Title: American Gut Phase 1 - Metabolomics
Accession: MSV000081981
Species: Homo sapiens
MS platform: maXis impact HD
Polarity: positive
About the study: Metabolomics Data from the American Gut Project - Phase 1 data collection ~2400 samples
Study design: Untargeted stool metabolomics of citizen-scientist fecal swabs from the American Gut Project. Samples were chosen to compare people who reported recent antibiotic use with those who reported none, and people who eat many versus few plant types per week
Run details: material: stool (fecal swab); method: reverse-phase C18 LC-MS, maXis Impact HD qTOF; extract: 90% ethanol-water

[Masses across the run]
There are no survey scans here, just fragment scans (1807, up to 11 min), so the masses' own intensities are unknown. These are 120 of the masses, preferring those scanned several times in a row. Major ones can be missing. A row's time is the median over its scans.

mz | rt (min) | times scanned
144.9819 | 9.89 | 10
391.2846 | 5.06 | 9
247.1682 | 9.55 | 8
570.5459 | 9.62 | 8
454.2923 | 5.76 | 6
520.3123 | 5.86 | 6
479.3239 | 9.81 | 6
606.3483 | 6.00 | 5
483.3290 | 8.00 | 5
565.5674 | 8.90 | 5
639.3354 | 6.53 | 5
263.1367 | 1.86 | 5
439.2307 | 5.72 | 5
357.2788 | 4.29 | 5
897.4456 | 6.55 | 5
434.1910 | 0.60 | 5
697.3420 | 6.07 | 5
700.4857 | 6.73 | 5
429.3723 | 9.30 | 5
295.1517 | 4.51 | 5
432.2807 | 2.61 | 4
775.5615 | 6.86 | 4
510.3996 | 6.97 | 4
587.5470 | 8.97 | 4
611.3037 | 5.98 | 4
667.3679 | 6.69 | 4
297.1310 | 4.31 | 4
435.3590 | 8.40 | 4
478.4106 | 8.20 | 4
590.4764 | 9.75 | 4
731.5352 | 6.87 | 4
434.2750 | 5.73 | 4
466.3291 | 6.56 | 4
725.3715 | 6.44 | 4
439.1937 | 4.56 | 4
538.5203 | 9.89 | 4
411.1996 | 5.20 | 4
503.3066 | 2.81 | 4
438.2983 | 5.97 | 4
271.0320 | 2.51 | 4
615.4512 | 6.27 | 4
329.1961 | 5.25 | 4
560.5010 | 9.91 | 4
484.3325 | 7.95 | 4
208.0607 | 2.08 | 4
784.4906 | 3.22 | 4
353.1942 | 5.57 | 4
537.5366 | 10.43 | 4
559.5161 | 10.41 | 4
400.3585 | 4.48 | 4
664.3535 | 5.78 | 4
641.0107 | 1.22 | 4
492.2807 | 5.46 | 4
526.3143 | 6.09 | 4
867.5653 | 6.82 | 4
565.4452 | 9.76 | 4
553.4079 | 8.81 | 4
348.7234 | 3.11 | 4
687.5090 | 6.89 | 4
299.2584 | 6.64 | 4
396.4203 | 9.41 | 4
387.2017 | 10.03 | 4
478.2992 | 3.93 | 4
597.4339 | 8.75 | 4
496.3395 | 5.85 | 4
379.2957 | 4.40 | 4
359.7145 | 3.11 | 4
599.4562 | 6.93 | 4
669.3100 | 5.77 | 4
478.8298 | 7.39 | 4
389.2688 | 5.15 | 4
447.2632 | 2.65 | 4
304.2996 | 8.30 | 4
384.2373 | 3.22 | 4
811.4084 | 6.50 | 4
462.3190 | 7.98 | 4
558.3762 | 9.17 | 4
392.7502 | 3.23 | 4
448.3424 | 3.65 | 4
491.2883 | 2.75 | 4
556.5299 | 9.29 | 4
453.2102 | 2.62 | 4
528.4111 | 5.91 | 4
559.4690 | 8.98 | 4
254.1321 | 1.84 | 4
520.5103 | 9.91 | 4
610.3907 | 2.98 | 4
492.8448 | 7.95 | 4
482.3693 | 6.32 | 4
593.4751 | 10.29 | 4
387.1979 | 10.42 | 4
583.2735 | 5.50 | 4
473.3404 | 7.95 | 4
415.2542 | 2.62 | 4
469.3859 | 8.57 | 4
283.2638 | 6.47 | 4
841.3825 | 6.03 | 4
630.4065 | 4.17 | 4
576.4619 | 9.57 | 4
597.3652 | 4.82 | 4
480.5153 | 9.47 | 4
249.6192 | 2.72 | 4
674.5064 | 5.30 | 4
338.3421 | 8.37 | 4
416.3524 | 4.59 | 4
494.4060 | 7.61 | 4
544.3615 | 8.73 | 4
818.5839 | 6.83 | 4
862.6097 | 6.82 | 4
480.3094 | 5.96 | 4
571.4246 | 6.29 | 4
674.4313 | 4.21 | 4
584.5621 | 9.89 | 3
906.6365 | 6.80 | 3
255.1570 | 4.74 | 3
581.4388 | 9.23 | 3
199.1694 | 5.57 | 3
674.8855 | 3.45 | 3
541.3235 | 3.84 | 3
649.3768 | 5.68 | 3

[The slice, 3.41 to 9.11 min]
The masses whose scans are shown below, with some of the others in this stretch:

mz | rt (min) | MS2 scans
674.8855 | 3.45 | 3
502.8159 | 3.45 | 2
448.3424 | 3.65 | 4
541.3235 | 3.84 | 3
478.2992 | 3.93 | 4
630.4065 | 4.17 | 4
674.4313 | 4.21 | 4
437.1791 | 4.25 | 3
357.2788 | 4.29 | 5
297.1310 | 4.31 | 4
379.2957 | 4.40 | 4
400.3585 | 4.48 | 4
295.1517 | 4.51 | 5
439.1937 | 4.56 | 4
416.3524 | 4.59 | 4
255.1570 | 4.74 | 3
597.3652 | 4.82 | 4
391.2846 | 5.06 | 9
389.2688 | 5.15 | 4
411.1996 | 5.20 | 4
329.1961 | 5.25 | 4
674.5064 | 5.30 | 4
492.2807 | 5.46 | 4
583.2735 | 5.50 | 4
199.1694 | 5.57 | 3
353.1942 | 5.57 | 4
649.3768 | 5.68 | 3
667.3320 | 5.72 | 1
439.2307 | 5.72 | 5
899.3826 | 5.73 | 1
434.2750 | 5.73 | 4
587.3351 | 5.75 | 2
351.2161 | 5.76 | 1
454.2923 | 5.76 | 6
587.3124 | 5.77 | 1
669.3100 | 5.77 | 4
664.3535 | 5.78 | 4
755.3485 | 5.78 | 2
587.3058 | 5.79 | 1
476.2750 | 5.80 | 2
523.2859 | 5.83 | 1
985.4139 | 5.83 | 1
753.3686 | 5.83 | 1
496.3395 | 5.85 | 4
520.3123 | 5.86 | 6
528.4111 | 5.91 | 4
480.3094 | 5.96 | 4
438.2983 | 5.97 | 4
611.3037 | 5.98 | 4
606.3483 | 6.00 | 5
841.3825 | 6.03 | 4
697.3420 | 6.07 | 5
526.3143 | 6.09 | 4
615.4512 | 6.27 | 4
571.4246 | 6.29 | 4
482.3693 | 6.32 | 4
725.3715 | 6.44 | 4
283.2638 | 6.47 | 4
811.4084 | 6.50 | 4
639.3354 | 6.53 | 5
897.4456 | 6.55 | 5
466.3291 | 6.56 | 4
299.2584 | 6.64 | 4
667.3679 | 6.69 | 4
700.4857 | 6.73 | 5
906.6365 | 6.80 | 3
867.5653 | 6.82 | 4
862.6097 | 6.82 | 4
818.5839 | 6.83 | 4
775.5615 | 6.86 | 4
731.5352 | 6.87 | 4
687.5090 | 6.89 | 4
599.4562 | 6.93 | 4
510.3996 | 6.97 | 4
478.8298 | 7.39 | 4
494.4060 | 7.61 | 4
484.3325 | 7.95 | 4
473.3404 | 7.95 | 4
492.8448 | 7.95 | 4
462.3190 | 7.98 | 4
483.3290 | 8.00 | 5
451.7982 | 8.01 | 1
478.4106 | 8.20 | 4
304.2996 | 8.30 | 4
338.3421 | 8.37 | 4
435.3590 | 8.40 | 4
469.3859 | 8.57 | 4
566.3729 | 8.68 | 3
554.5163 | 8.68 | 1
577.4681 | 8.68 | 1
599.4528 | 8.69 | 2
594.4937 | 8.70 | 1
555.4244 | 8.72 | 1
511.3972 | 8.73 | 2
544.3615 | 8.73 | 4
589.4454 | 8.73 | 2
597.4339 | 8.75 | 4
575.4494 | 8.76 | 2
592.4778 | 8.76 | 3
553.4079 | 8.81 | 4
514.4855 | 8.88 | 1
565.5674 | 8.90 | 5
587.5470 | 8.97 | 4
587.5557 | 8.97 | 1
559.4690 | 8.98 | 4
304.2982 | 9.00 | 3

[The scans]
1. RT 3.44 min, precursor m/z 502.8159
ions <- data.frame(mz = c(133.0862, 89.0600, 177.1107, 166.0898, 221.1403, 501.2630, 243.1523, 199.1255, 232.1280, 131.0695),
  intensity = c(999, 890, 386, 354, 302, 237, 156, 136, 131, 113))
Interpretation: Low-mass fragments fit 89.0600 C4H9O2+. Often a marker: 89.0600 (polyethylene glycol unit); isomers are possible. Formula: undetermined. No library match.

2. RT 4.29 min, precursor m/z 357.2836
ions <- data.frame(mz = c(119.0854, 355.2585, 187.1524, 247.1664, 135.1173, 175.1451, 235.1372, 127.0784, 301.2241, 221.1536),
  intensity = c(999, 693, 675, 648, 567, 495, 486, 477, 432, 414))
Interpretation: Low-mass fragments fit 135.1173 C10H15+, 119.0854 C9H11+. Formula: undetermined. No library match.

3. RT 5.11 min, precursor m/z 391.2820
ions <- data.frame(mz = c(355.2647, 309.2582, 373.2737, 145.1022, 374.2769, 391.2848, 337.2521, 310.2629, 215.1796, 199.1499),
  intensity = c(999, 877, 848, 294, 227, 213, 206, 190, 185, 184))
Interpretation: Formula C24H38O4, ion [M+H]+. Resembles 12-Ketolithocholic acid (CC(CCC(=O)O)C1CCC2C3CCC4CC(O)CCC4(C)C3CC(=O)C12C) but not peak for peak; possibly an isomer. (Lipids and lipid-like molecules > Steroids and steroid derivatives).
Assigned peaks:
  215.1796 = C16H23+
  309.2582 = C23H33+
  337.2521 = C24H33O+ loss of 3 H2O
  355.2647 = C24H35O2+ loss of 2 H2O
  373.2737 = C24H37O3+ loss of H2O
  391.2848 = precursor

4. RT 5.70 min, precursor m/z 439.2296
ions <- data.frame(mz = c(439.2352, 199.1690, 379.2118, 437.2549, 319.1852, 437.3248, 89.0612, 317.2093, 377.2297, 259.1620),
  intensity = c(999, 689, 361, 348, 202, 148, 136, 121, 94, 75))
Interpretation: Formula: undetermined. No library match.

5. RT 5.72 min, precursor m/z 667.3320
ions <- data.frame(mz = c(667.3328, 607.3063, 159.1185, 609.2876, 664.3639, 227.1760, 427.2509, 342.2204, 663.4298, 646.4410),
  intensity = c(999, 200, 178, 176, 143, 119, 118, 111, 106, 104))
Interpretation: Tentative composition C32H52NaO13+. This scan alone may not settle the call.

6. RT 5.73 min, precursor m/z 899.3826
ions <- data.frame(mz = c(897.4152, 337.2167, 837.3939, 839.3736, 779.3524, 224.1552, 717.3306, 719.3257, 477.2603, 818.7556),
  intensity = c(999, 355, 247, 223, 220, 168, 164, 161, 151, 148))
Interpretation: Tentative composition C41H64NaO20+. This scan alone may not settle the call.

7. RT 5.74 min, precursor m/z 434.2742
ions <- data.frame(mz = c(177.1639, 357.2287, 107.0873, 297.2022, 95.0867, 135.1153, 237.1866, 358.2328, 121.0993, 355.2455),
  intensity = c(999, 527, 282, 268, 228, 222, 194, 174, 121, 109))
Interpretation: Ion formula C21H40NO8+; adduct and structure open. This scan alone may not settle the call.
Assigned peaks:
  177.1639 = C13H21+
  355.2455 = C20H35O5+ loss of CH5NO3
  357.2287 = C19H33O6+ loss of C2H7NO2

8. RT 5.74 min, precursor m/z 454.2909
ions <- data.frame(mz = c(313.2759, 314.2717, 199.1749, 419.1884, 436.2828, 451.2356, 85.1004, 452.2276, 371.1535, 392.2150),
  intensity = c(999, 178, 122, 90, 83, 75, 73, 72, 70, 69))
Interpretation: Level 3: LPE 16:0 | C21H44NO7P | [M+H]+.
Assigned peaks:
  85.1004 = C6H13+
  436.2828 = C21H43NO6P+ loss of H2O

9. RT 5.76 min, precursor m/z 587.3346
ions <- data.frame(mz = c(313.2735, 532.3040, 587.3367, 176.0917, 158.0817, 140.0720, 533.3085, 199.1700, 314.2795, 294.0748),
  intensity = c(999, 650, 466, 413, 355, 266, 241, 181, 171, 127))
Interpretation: Low-mass fragments fit 158.0817 C7H12NO3+. Formula: undetermined. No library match.

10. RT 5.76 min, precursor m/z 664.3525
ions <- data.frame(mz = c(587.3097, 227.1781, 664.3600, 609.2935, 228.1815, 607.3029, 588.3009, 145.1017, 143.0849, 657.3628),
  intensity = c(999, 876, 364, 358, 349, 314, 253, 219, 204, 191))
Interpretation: Tentative composition C31H54NO14+. This ion alone may not settle the call.

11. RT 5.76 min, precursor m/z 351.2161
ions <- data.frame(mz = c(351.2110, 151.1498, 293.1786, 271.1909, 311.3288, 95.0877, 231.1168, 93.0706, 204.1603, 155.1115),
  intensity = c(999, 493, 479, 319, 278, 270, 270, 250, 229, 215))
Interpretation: Low-mass fragments fit 93.0706 C7H9+. Formula: undetermined. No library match.

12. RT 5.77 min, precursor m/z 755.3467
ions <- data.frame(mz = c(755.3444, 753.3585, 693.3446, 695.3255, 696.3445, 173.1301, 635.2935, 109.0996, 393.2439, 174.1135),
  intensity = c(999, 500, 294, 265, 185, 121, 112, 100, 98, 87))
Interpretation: Tentative composition C35H56NaO16+. This ion alone may not settle the call.

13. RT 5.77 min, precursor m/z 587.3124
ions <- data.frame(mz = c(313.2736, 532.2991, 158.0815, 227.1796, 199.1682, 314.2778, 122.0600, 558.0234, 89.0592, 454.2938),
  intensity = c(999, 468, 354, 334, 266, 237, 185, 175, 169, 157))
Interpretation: Low-mass fragments fit 158.0815 C7H12NO3+, 122.0600 C7H8NO+, 89.0592 C4H9O2+. Often a marker: 89.0592 (polyethylene glycol unit); isomers are possible. Formula: undetermined. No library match.

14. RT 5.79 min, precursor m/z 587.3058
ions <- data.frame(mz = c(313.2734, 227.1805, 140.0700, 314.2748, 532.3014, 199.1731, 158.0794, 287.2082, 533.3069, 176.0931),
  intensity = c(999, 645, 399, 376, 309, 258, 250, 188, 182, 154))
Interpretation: Tentative composition C29H47O12+. This scan alone may not settle the call. Some main peaks are unassigned, so the spectrum may be mixed.

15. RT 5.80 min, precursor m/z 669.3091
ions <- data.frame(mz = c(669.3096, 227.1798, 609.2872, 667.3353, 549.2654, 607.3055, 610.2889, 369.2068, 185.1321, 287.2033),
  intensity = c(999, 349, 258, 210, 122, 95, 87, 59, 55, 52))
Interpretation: Tentative composition C31H50NaO14+.
Assigned peaks:
  185.1321 = C14H17+
  227.1798 = C17H23+
  607.3055 = C30H48NaO11+ loss of CH2O3
  609.2872 = C29H46NaO12+ loss of C2H4O2
  669.3096 = precursor

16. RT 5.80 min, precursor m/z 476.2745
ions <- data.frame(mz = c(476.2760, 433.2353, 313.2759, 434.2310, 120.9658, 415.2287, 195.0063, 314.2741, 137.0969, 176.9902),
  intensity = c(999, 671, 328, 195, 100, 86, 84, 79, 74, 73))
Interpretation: Comes out with scan 8, and together they fit one molecule, C21H44NO7P, as [M+H]+ there and [M+Na]+ here. That would make the ion C21H44NNaO7P+.

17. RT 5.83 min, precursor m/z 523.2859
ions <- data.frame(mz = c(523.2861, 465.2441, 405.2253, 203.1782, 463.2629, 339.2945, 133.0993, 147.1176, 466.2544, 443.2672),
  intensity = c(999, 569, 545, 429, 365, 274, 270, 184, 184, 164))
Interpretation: Ion C26H44NaO9+, likely [M+Na]+ of C26H44O9; structure open.
Assigned peaks:
  203.1782 = C15H23+
  463.2629 = C24H40NaO7+ loss of C2H4O2
  465.2441 = C23H38NaO8+ loss of C3H6O

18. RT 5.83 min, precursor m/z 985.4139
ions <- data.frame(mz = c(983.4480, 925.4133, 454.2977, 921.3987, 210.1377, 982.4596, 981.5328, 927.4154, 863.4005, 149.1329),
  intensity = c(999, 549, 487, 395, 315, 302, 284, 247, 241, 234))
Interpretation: Precursor loses CH2O2 + H2O to 921.3987. Low-mass fragments fit 149.1329 C11H17+. Formula: undetermined. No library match.

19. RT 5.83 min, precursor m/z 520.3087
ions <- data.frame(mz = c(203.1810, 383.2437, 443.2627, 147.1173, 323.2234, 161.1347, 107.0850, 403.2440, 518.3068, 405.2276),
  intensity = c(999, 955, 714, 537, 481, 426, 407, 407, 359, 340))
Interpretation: Tentative composition C25H46NO10+. This scan alone may not settle the call.

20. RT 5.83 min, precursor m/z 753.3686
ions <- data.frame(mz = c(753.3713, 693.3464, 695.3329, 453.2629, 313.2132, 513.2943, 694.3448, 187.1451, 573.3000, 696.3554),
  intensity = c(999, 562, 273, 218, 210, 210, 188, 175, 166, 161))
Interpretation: Precursor loses C2H4O2 to 693.3464. Formula: undetermined. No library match.

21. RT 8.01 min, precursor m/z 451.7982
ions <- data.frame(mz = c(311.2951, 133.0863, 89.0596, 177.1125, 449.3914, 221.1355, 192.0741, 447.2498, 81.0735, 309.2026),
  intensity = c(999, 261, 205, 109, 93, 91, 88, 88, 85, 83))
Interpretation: Low-mass fragments fit 89.0596 C4H9O2+. Often a marker: 89.0596 (polyethylene glycol unit); isomers are possible. Formula: undetermined. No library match.

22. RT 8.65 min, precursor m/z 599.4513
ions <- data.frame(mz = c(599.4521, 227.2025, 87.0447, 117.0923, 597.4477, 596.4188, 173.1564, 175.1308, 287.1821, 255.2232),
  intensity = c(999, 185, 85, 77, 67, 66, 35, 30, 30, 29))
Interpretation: Tentative composition C32H64NaO8+. This ion alone may not settle the call.

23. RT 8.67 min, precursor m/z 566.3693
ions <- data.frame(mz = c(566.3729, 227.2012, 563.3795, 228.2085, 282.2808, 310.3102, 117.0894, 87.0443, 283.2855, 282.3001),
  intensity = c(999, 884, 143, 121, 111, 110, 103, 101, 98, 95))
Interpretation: Low-mass fragments fit 87.0443 C4H7O2+. Formula: undetermined. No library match.

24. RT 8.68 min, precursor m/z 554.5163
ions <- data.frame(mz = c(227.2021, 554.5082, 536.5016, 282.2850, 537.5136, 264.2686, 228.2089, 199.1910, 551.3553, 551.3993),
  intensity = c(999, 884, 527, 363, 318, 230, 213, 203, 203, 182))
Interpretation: Formula: undetermined. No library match.

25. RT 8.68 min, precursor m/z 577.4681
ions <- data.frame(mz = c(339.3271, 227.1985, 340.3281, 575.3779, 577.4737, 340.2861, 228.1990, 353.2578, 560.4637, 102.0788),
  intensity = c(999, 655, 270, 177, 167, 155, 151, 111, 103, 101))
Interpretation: Tentative composition C32H65O8+. This scan alone may not settle the call.

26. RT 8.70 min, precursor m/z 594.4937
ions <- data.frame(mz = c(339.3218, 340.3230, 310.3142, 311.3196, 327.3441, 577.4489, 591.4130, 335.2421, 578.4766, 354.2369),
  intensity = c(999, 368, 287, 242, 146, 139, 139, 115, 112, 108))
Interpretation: Tentative composition C32H68NO8+. This ion alone may not settle the call.

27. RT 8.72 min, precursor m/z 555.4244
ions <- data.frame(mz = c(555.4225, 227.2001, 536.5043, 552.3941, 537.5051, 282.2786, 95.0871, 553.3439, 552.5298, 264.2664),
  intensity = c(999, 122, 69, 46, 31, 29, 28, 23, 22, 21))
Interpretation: Ion formula C30H60NaO7+; adduct and structure open. This scan alone may not settle the call.

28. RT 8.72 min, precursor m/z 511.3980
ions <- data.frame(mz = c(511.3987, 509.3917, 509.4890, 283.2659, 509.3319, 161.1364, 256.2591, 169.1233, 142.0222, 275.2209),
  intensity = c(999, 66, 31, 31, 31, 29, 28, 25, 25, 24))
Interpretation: Tentative composition C28H56NaO6+. This scan alone may not settle the call.

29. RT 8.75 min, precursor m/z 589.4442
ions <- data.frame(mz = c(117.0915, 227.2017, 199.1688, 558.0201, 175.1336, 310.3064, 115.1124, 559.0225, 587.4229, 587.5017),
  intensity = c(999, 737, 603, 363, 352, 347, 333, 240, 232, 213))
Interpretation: Tentative composition C36H61O6+.

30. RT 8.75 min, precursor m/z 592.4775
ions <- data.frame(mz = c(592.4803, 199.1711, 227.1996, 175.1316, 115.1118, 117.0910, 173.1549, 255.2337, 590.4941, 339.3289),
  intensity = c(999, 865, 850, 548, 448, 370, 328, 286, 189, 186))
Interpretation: Tentative composition C32H66NO8+. This scan alone may not settle the call.

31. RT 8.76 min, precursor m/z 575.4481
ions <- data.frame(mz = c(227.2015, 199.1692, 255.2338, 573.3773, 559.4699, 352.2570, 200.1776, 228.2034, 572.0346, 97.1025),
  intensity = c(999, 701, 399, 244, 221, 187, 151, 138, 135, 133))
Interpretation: Tentative composition C32H63O8+. This scan alone may not settle the call.
Assigned peaks:
  199.1692 = C12H23O2+
  227.2015 = C14H27O2+

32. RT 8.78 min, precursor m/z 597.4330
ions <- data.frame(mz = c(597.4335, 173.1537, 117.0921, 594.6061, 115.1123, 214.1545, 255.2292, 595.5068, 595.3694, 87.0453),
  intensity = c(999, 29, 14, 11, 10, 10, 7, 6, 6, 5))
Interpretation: Tentative composition C32H62NaO8+. This ion alone may not settle the call.

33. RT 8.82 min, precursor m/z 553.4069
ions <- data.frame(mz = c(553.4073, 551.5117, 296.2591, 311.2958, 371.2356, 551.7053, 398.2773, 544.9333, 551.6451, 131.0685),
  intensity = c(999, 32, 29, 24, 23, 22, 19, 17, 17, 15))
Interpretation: Tentative composition C30H58NaO7+. This scan alone may not settle the call.

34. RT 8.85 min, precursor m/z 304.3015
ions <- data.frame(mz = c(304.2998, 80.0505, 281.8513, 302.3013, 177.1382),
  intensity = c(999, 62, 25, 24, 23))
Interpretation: Tentative composition C21H38N+. This scan alone may not settle the call.

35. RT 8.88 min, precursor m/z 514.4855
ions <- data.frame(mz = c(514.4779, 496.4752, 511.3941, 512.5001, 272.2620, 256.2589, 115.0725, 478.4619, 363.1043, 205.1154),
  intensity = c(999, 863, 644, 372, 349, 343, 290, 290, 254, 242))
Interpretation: Precursor loses H2O to 496.4752, 2 H2O to 478.4619. Formula: undetermined. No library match.

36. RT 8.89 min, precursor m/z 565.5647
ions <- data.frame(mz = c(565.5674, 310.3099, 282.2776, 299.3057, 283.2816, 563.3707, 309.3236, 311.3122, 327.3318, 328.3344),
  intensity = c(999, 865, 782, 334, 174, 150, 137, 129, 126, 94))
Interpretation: Tentative composition C36H73N2O2+.
Assigned peaks:
  282.2776 = C18H36NO+
  299.3057 = C18H39N2O+
  310.3099 = C20H40NO+
  565.5674 = precursor
Possible structures for C36H72N2O2 [M+H]+ (probability):
  N-[2-(hexadecanoylamino)ethyl]octadecanamide, CCCCCCCCCCCCCCCCCC(=O)NCCNC(=O)CCCCCCCCCCCCCCC, p=29%
  N-[4-(hexadecanoylamino)butyl]hexadecanamide, CCCCCCCCCCCCCCCC(=O)NCCCCNC(=O)CCCCCCCCCCCCCCC, p=6%
  something else, p=65%

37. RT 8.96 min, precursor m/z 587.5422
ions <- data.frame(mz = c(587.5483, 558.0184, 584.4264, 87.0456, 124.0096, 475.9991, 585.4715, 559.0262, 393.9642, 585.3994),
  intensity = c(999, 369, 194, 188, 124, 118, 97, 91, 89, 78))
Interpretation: Formula: undetermined. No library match.

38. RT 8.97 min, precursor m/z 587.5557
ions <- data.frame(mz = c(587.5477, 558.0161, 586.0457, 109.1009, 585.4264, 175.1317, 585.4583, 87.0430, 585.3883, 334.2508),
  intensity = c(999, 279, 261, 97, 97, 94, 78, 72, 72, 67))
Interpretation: Low-mass fragments fit 109.1009 C8H13+, 87.0430 C4H7O2+. Formula: undetermined. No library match.

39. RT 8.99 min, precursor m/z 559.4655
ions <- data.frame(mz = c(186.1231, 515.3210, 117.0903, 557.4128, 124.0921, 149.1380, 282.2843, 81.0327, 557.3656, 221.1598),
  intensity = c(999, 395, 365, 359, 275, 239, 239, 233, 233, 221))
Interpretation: Formula: undetermined. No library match.

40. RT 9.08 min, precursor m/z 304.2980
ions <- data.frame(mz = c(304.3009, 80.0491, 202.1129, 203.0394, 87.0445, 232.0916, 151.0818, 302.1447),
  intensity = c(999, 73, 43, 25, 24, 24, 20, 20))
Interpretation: Ion formula C21H38N+; adduct and structure open. This scan alone may not settle the call.

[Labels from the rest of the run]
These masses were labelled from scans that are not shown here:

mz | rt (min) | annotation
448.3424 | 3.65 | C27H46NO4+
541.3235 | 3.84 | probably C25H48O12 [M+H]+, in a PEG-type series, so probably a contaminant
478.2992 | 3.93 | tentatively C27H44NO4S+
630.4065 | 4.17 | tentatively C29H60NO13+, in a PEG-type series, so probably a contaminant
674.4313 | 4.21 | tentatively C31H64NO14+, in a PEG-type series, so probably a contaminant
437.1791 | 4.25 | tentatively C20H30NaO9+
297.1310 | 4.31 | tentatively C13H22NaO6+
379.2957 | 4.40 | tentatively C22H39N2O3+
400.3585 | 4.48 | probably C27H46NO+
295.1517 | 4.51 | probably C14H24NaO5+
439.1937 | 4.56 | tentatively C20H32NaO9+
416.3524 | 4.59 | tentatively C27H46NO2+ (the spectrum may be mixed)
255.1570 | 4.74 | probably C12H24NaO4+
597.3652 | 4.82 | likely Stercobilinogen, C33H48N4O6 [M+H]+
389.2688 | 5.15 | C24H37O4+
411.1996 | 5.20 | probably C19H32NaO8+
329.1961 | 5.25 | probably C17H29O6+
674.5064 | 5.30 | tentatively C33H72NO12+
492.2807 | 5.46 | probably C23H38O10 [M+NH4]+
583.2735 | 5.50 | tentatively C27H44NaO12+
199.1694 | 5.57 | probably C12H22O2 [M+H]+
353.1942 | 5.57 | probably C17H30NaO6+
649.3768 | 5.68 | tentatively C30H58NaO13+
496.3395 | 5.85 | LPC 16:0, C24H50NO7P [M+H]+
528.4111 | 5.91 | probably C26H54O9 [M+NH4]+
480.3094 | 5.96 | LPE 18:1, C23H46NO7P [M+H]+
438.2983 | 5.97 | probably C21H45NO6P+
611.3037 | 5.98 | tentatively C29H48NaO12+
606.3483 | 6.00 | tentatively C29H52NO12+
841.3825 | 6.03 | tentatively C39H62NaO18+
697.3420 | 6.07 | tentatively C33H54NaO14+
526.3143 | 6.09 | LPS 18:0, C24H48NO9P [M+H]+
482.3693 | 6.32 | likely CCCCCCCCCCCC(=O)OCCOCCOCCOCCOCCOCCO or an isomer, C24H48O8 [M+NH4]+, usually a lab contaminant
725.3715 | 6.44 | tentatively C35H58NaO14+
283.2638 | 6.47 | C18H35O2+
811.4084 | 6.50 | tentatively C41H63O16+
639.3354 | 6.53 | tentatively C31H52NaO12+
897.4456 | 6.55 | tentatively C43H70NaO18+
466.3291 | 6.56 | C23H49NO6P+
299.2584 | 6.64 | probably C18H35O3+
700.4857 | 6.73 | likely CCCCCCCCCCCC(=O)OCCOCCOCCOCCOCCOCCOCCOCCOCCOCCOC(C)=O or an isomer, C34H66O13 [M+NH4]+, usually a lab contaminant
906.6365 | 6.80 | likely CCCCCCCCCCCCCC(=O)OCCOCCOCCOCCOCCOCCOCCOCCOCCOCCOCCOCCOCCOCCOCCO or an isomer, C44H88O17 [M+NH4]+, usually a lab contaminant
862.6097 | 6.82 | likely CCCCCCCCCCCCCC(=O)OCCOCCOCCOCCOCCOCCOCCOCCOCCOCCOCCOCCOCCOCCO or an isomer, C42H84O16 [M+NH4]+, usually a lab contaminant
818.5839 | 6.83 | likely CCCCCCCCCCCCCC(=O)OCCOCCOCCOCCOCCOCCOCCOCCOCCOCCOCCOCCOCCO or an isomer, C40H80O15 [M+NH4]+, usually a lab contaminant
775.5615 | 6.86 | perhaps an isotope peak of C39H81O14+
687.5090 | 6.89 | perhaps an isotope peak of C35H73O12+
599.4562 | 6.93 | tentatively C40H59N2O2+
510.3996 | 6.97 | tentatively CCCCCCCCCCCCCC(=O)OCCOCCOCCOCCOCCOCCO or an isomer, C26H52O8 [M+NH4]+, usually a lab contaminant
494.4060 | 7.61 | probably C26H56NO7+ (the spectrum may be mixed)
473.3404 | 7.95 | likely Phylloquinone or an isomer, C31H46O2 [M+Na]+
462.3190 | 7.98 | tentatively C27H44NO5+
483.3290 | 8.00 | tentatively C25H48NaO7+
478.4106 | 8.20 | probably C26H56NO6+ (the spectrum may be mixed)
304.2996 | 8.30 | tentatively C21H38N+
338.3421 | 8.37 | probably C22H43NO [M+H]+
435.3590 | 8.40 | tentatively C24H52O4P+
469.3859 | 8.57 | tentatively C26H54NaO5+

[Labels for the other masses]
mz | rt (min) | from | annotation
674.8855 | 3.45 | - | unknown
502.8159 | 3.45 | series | likely an ethoxylated polymer, one of a series 44.026 Da apart in neutral mass
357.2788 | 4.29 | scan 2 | unknown
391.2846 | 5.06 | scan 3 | tentatively 12-Ketolithocholic acid or an isomer, C24H38O4 [M+H]+
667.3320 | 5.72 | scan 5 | tentatively C32H52NaO13+
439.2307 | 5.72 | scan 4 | unknown
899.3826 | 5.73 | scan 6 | tentatively C41H64NaO20+
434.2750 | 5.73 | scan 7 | probably C21H40NO8+
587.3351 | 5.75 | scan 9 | unknown
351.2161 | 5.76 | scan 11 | unknown
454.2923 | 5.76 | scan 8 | LPE 16:0, C21H44NO7P [M+H]+
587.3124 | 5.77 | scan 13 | unknown
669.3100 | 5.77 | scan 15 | tentatively C31H50NaO14+
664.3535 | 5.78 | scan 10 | tentatively C31H54NO14+
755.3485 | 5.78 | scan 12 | tentatively C35H56NaO16+
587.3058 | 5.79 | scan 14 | tentatively C29H47O12+ (the spectrum may be mixed)
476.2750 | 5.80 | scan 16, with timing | probably [M+Na]+ of the molecule that gives 454.2923 (LPE 16:0)
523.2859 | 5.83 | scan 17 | probably C26H44O9 [M+Na]+
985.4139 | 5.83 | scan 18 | unknown
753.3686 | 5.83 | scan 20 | unknown
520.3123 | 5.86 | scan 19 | tentatively C25H46NO10+
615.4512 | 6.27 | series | likely an ethoxylated polymer, one of a series 44.026 Da apart in neutral mass
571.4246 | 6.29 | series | likely an ethoxylated polymer, one of a series 44.026 Da apart in neutral mass
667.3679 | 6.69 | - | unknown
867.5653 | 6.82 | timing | probably [M+Na]+ of the molecule that gives 862.6097 (C42H84O16), usually a lab contaminant
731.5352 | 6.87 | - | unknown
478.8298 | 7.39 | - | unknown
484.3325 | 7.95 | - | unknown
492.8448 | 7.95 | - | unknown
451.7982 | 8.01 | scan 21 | unknown
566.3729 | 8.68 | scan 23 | unknown
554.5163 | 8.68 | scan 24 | unknown
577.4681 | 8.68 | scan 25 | tentatively C32H65O8+
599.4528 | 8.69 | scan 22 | tentatively C32H64NaO8+
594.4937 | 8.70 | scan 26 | tentatively C32H68NO8+
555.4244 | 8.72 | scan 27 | probably C30H60NaO7+
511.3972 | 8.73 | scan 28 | tentatively C28H56NaO6+
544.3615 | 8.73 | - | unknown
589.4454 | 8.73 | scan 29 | tentatively C36H61O6+
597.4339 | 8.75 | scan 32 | tentatively C32H62NaO8+
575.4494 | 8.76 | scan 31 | tentatively C32H63O8+
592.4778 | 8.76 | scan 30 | tentatively C32H66NO8+
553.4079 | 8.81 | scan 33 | tentatively C30H58NaO7+
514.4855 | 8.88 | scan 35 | unknown
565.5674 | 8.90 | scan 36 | tentatively C36H73N2O2+
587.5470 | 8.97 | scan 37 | unknown
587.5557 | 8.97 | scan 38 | unknown
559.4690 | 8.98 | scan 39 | unknown
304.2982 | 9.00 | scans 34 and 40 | tentatively C21H38N+

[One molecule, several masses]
- At 5.76 min, 2 masses probably come from one molecule, LPE 16:0 (C21H44NO7P): 454.2923 [M+H]+ and 476.2750 [M+Na]+.
- At 6.82 min, 2 masses probably come from one molecule, likely CCCCCCCCCCCCCC(=O)OCCOCCOCCOCCOCCOCCOCCOCCOCCOCCOCCOCCOCCOCCO or an isomer (C42H84O16), usually a lab contaminant: 862.6097 [M+NH4]+ and 867.5653 [M+Na]+.